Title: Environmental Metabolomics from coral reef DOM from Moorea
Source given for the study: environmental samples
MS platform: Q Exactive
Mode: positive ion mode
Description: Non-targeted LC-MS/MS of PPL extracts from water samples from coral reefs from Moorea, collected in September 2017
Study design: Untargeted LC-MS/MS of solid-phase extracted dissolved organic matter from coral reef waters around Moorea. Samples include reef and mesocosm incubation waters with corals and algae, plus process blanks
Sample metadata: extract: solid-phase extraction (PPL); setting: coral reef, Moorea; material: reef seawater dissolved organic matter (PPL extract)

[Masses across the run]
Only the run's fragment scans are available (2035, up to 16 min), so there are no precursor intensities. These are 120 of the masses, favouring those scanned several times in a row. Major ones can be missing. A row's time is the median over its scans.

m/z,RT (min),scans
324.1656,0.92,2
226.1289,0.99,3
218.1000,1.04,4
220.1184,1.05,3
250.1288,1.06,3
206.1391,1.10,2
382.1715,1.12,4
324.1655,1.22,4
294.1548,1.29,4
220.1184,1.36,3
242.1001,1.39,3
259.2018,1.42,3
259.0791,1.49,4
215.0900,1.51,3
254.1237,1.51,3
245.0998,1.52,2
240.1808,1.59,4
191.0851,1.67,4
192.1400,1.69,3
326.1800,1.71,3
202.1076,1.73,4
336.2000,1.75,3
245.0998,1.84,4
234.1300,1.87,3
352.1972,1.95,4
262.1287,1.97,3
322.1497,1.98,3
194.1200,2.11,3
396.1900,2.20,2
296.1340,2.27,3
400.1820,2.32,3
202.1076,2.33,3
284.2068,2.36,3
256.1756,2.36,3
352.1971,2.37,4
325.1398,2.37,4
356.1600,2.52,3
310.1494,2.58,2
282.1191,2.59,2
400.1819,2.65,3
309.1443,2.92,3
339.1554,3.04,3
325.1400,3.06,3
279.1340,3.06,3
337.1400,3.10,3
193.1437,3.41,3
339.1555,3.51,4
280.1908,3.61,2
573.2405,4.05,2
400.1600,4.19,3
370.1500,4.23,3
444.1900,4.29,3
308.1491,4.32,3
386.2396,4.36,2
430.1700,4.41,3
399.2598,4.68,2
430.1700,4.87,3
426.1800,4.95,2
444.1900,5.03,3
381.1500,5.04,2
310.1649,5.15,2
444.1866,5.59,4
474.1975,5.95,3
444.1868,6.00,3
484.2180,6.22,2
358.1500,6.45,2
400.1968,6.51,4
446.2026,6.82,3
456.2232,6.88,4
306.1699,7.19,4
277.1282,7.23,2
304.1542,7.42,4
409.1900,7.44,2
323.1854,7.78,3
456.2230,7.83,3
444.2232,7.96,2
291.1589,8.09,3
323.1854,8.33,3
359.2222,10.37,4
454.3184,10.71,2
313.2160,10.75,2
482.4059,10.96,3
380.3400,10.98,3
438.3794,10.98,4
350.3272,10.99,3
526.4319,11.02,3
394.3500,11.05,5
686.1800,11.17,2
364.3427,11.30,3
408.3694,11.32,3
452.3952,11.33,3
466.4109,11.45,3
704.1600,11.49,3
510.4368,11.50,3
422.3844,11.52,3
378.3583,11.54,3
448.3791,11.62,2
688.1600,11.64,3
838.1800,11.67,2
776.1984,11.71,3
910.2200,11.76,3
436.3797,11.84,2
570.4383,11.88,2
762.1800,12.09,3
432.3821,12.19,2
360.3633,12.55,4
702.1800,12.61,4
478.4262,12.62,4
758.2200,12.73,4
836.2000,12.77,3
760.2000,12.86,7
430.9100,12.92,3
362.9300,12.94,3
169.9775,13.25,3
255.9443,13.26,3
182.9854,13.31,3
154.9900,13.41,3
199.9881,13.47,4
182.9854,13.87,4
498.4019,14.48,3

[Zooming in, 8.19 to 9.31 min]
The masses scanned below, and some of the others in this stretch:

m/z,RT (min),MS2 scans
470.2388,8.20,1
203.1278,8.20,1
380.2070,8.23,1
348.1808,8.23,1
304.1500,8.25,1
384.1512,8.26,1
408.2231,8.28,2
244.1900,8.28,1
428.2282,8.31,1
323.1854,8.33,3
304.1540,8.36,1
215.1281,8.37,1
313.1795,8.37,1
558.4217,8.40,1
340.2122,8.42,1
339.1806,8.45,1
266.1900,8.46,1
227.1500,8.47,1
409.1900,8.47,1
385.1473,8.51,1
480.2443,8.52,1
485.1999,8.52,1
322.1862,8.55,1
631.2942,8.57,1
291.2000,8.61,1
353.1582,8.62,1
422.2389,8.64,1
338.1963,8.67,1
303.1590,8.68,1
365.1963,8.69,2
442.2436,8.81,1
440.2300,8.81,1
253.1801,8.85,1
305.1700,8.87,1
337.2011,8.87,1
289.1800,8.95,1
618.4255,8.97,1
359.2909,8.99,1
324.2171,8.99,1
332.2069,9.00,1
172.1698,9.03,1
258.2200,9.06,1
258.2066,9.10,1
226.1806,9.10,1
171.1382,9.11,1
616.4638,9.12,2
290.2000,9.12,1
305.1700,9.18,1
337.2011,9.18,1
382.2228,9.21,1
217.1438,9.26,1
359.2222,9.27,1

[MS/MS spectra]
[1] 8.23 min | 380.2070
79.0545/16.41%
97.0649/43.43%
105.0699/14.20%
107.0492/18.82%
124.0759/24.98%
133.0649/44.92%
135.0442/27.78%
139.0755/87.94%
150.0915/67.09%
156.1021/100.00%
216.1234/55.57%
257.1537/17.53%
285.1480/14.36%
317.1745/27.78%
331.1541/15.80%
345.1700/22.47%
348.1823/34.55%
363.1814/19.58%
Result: Assigned ions: 216.1234 C10H18NO4+, 156.1021 C8H14NO2+, 150.0915 C9H12NO+, 139.0755 C8H11O2+, 133.0649 C9H9O+, 97.0649 C6H9O+. Composition C20H30NO6+; not identified further.

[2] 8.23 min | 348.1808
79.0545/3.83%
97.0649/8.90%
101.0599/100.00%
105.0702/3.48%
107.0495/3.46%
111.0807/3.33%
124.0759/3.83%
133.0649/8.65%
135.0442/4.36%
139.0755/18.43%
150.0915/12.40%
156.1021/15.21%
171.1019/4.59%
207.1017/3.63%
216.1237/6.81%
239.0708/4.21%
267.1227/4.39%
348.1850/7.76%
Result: Assigned product ions: 156.1021 C8H14NO2+, 150.0915 C9H12NO+, 139.0755 C8H11O2+, 101.0599 C5H9O2+. Ion C19H26NO5+, likely [M+H]+ of C19H25NO5; structure open.

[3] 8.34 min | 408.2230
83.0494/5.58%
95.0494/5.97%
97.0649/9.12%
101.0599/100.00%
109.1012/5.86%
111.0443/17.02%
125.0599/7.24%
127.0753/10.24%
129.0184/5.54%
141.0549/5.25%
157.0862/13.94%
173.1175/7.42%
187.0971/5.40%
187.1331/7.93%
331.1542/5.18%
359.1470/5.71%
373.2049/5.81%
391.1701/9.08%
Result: Ion C18H34NO9+, likely [M+NH4]+ of C18H30O9; structure open. This scan alone may not settle the call.

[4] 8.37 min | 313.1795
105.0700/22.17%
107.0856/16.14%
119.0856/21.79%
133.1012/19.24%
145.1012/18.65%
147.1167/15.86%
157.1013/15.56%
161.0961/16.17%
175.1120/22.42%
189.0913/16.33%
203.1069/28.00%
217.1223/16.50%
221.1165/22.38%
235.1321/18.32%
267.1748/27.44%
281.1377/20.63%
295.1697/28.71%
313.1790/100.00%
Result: Fragments: 295.1697 C20H23O2+, 267.1748 C19H23O+, 203.1069 C13H15O2+, 175.1120 C12H15O+. Best ion formula, uncertain: C20H25O3+.

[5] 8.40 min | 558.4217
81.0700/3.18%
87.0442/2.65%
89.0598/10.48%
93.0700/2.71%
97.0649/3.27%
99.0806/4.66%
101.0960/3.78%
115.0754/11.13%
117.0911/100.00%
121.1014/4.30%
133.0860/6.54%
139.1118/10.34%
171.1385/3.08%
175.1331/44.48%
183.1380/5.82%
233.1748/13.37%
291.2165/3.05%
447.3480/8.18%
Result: Fragment formulas: 175.1331 C9H19O3+, 117.0911 C6H13O2+. [M+NH4]+ of C27H56O10; best candidate, uncertain: PPG (9), CC(O)COC(C)COC(C)COC(C)COC(C)COC(C)COC(C)COC(C)COC(C)CO. Likely class: Organooxygen compounds.
Chance of each structure for C27H56O10 [M+NH4]+:
  65% PPG (9), CC(O)COC(C)COC(C)COC(C)COC(C)COC(C)COC(C)COC(C)COC(C)CO
  35% none of these

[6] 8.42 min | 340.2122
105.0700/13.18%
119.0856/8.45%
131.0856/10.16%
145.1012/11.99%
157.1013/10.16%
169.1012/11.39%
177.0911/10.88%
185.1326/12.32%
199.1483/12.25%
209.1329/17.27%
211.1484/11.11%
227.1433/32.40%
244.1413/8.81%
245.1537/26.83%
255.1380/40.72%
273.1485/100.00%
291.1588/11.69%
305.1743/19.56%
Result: Peaks explained: 273.1485 C17H21O3+, 255.1380 C17H19O2+, 227.1433 C16H19O+. Composition C18H30NO5+; not identified further.

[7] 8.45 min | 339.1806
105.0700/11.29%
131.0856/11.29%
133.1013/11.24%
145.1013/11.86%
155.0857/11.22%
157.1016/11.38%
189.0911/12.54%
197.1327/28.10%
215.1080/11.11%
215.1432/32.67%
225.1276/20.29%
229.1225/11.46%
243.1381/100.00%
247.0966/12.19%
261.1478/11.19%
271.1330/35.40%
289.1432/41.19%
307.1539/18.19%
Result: Peaks explained: 289.1432 C17H21O4+, 243.1381 C16H19O2+. Composition C18H27O6+; not identified further.

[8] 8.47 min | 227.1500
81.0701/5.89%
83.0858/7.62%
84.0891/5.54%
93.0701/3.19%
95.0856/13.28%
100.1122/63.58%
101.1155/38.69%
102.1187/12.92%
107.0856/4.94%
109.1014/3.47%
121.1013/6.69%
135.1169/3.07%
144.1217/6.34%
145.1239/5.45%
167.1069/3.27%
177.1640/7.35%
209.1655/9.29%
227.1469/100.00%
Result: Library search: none. No formula scored well. By mass alone: 121.1013 C9H13+, 107.0856 C8H11+, 100.1122 C6H14N+, 95.0856 C7H11+.

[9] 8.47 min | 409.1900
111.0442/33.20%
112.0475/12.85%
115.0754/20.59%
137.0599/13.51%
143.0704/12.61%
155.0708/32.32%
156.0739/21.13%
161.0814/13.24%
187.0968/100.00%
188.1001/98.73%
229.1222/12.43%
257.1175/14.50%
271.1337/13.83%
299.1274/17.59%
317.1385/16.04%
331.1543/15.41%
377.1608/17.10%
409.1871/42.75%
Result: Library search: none. No formula scored well. By mass alone: 161.0814 C7H13O4+, 155.0708 C8H11O3+, 137.0599 C8H9O2+, 115.0754 C6H11O2+, 111.0442 C6H7O2+.

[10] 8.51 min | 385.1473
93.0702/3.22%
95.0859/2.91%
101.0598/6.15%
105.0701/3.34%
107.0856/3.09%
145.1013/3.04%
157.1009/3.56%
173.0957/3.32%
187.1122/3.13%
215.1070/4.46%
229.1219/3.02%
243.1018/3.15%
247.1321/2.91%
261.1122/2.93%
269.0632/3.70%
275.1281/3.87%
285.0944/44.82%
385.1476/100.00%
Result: Best ion formula, uncertain: C16H26NaO9+. This scan alone may not settle the call.

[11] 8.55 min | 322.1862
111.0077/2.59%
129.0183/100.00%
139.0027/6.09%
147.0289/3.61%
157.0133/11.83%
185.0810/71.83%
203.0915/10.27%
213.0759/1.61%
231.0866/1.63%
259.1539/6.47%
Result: Assigned ions: 203.0915 C9H15O5+, 157.0133 C6H5O5+, 129.0183 C5H5O4+. Tentatively 1,3-Dibutyl citrate, CCCCOC(=O)CC(O)(CC(=O)OCCCC)C(=O)O or a related isomer (C14H24O7, [M+NH4]+). Likely class: Carboxylic acids and derivatives.
Chance of each structure for C14H24O7 [M+NH4]+:
  28% 1,3-Dibutyl citrate, CCCCOC(=O)CC(O)(CC(=O)OCCCC)C(=O)O
  9% 5-butoxy-3-butoxycarbonyl-3-hydroxy-5-oxopentanoic acid, CCCCOC(=O)CC(O)(CC(=O)O)C(=O)OCCCC
  63% none of these

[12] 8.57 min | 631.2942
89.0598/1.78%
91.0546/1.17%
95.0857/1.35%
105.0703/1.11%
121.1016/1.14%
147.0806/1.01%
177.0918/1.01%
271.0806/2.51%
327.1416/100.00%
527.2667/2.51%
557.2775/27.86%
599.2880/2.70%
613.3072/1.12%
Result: Comes out with scan 11, and the two masses fit one molecule, C14H24O7, as [M+NH4]+ there and [2M+Na]+ here. The ion is then C28H48NaO14+.

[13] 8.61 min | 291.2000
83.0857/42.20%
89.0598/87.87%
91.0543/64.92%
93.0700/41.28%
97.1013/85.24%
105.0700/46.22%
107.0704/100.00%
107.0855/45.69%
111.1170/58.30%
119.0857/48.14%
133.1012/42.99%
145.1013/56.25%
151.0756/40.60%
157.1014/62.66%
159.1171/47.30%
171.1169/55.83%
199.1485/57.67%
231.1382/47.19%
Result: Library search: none. No formula scored well. By mass alone: 111.1170 C8H15+, 107.0704 C4H11O3+, 97.1013 C7H13+, 91.0543 C7H7+, 89.0598 C4H9O2+.

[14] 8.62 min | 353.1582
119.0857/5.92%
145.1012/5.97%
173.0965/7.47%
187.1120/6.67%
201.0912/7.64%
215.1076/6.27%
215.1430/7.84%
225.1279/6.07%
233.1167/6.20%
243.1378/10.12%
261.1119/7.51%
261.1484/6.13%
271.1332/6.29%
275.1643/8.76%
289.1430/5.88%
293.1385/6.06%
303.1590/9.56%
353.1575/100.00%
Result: Best ion formula, uncertain: C16H26NaO7+. Another ion of the same compound would help confirm this.

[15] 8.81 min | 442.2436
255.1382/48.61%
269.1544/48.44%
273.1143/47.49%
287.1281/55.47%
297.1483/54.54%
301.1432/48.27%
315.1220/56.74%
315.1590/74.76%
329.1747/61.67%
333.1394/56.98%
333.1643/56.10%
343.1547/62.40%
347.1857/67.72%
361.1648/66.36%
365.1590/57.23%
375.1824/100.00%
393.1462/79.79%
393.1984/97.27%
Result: Assigned ions: 361.1648 C20H25O6+, 347.1857 C20H27O5+, 343.1547 C20H23O5+, 315.1590 C19H23O4+. Ion C22H36NO8+, likely [M+NH4]+ of C22H32O8; structure open.

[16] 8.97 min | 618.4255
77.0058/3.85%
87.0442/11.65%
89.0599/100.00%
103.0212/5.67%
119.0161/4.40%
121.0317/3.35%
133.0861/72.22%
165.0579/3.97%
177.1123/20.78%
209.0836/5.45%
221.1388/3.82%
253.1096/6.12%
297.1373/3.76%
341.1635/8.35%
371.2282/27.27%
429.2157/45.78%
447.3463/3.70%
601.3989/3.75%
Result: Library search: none. No formula scored well. By mass alone: 133.0861 C6H13O3+, 89.0599 C4H9O2+, 87.0442 C4H7O2+.

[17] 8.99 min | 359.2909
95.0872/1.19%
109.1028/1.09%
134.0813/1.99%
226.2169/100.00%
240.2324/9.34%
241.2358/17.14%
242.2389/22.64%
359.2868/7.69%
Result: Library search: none. Candidate ion formulas, none certain: C19H39N2O4+, score 0.48.

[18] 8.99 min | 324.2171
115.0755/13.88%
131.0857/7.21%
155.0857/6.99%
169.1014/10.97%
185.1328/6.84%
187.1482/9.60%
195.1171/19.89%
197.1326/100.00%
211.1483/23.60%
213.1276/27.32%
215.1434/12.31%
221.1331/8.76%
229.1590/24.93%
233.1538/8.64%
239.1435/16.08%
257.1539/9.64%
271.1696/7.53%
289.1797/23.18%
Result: Fragments: 229.1590 C16H21O+, 213.1276 C15H17O+, 197.1326 C15H17+. Composition C18H30NO4+; not identified further.

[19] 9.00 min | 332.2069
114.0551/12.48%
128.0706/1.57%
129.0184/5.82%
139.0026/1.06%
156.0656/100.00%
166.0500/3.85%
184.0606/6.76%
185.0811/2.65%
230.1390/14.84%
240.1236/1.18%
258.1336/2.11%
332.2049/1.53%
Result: Fragments: 230.1390 C11H20NO4+, 156.0656 C7H10NO3+. Ion C16H30NO6+, likely [M+H]+ of C16H29NO6; structure open.

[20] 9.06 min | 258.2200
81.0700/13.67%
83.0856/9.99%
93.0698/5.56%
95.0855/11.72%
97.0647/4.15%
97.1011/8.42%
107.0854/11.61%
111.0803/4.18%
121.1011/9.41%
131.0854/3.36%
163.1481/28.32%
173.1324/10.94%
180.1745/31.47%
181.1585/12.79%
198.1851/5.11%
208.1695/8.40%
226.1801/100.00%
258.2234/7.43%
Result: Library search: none. No formula scored well. By mass alone: 173.1324 C13H17+, 163.1481 C12H19+, 107.0854 C8H11+, 95.0855 C7H11+, 81.0700 C6H9+.

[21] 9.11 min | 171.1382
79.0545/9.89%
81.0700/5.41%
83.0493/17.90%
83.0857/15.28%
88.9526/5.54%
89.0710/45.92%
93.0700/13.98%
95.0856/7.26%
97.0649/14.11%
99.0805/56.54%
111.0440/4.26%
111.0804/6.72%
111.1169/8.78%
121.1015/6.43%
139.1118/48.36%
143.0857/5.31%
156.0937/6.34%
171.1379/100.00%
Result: Fragments: 139.1118 C9H15O+, 99.0805 C6H11O+. Ion C10H19O2+, likely [M+H]+ of C10H18O2; structure open.

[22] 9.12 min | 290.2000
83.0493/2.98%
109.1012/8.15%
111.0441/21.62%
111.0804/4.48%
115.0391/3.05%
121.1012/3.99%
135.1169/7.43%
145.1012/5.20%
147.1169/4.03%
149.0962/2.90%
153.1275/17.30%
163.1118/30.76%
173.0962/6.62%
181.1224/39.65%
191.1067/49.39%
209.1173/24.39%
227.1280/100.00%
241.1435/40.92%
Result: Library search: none. No formula scored well. By mass alone: 153.1275 C10H17O+, 109.1012 C8H13+.

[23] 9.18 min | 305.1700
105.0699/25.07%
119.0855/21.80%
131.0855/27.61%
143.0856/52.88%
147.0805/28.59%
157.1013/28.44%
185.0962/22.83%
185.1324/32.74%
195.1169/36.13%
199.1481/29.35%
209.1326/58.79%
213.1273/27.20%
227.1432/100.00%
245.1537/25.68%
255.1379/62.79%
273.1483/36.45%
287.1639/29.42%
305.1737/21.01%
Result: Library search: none. No formula scored well. By mass alone: 157.1013 C12H13+, 143.0856 C11H11+, 131.0855 C10H11+, 119.0855 C9H11+, 105.0699 C8H9+.

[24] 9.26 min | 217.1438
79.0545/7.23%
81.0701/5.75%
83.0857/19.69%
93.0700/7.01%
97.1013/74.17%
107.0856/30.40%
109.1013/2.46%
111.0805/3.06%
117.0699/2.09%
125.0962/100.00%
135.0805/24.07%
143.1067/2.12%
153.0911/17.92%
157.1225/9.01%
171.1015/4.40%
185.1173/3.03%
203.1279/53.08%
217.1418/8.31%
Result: Assigned product ions: 203.1279 C10H19O4+, 125.0962 C8H13O+, 107.0856 C8H11+, 97.1013 C7H13+. [M+H]+ of C11H20O4, probably Dimethyl azelate, COC(=O)CCCCCCCC(=O)OC. Likely class: Fatty Acyls.
Chance of each structure for C11H20O4 [M+H]+:
  71% Dimethyl azelate, COC(=O)CCCCCCCC(=O)OC
  4% 10-Methoxy-10-oxodecanoic acid, COC(=O)CCCCCCCCC(=O)O
  25% none of these

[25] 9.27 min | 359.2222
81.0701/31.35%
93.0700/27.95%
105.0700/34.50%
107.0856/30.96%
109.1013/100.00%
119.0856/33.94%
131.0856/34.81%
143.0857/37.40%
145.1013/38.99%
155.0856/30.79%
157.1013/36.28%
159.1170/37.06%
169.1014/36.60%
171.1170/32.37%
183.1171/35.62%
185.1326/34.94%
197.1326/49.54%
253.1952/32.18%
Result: Assigned product ions: 197.1326 C15H17+, 145.1013 C11H13+, 143.0857 C11H11+, 109.1013 C8H13+. Composition C22H31O4+; not identified further.

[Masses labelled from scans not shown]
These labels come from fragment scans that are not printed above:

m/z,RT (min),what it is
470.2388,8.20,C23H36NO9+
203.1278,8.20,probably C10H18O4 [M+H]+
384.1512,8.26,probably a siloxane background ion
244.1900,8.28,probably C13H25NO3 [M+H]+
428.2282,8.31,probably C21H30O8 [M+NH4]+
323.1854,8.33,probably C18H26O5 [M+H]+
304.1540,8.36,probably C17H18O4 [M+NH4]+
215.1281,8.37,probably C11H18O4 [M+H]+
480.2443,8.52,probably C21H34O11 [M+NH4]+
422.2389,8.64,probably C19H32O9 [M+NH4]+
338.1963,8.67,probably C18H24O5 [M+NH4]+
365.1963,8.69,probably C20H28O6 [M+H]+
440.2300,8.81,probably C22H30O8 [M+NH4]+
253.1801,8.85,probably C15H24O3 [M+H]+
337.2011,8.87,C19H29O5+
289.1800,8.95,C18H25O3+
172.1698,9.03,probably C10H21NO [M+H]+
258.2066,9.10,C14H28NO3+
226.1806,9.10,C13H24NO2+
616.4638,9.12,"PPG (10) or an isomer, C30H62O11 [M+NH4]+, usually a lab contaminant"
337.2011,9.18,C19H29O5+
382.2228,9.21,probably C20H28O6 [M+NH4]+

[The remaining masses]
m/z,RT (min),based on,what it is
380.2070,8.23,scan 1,C20H30NO6+
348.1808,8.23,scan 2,probably C19H25NO5 [M+H]+
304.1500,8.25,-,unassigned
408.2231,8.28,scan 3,probably C18H30O9 [M+NH4]+
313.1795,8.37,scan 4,tentatively C20H25O3+
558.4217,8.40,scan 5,"tentatively PPG (9), C27H56O10 [M+NH4]+, usually a lab contaminant"
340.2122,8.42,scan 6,C18H30NO5+
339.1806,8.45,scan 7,C18H27O6+
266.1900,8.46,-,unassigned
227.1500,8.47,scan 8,unassigned
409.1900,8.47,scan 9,unassigned
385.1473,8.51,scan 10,tentatively C16H26NaO9+
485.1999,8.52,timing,probably [M+Na]+ of the molecule that gives 480.2443 (C21H34O11)
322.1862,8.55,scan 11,"tentatively 1,3-Dibutyl citrate or an isomer, C14H24O7 [M+NH4]+, usually a lab contaminant"
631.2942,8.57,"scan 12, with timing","probably [2M+Na]+ of the molecule that gives 322.1862 (tentatively 1,3-Dibutyl citrate or an isomer), usually a lab contaminant"
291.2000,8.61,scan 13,unassigned
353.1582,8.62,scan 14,tentatively C16H26NaO7+
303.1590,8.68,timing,probably [M+H-H2O]+ of the molecule that gives 338.1963 (C18H24O5)
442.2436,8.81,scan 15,probably C22H32O8 [M+NH4]+
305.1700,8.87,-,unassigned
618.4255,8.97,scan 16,unassigned
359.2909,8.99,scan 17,unassigned
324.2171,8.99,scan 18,C18H30NO4+
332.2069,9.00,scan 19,probably C16H29NO6 [M+H]+
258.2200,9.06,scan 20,unassigned
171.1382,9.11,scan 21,probably C10H18O2 [M+H]+
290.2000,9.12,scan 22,unassigned
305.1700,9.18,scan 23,unassigned
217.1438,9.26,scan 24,"likely Dimethyl azelate, C11H20O4 [M+H]+"
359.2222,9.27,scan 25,C22H31O4+

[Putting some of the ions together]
- At 8.52 min, 2 masses probably come from one molecule, C21H34O11: 480.2443 [M+NH4]+ and 485.1999 [M+Na]+.
- At 8.55 min, 2 masses probably come from one molecule, tentatively 1,3-Dibutyl citrate or an isomer (C14H24O7), usually a lab contaminant: 322.1862 [M+NH4]+ and 631.2942 [2M+Na]+.
- At 8.67 min, 2 masses probably come from one molecule, C18H24O5: 338.1963 [M+NH4]+ and 303.1590 [M+H-H2O]+.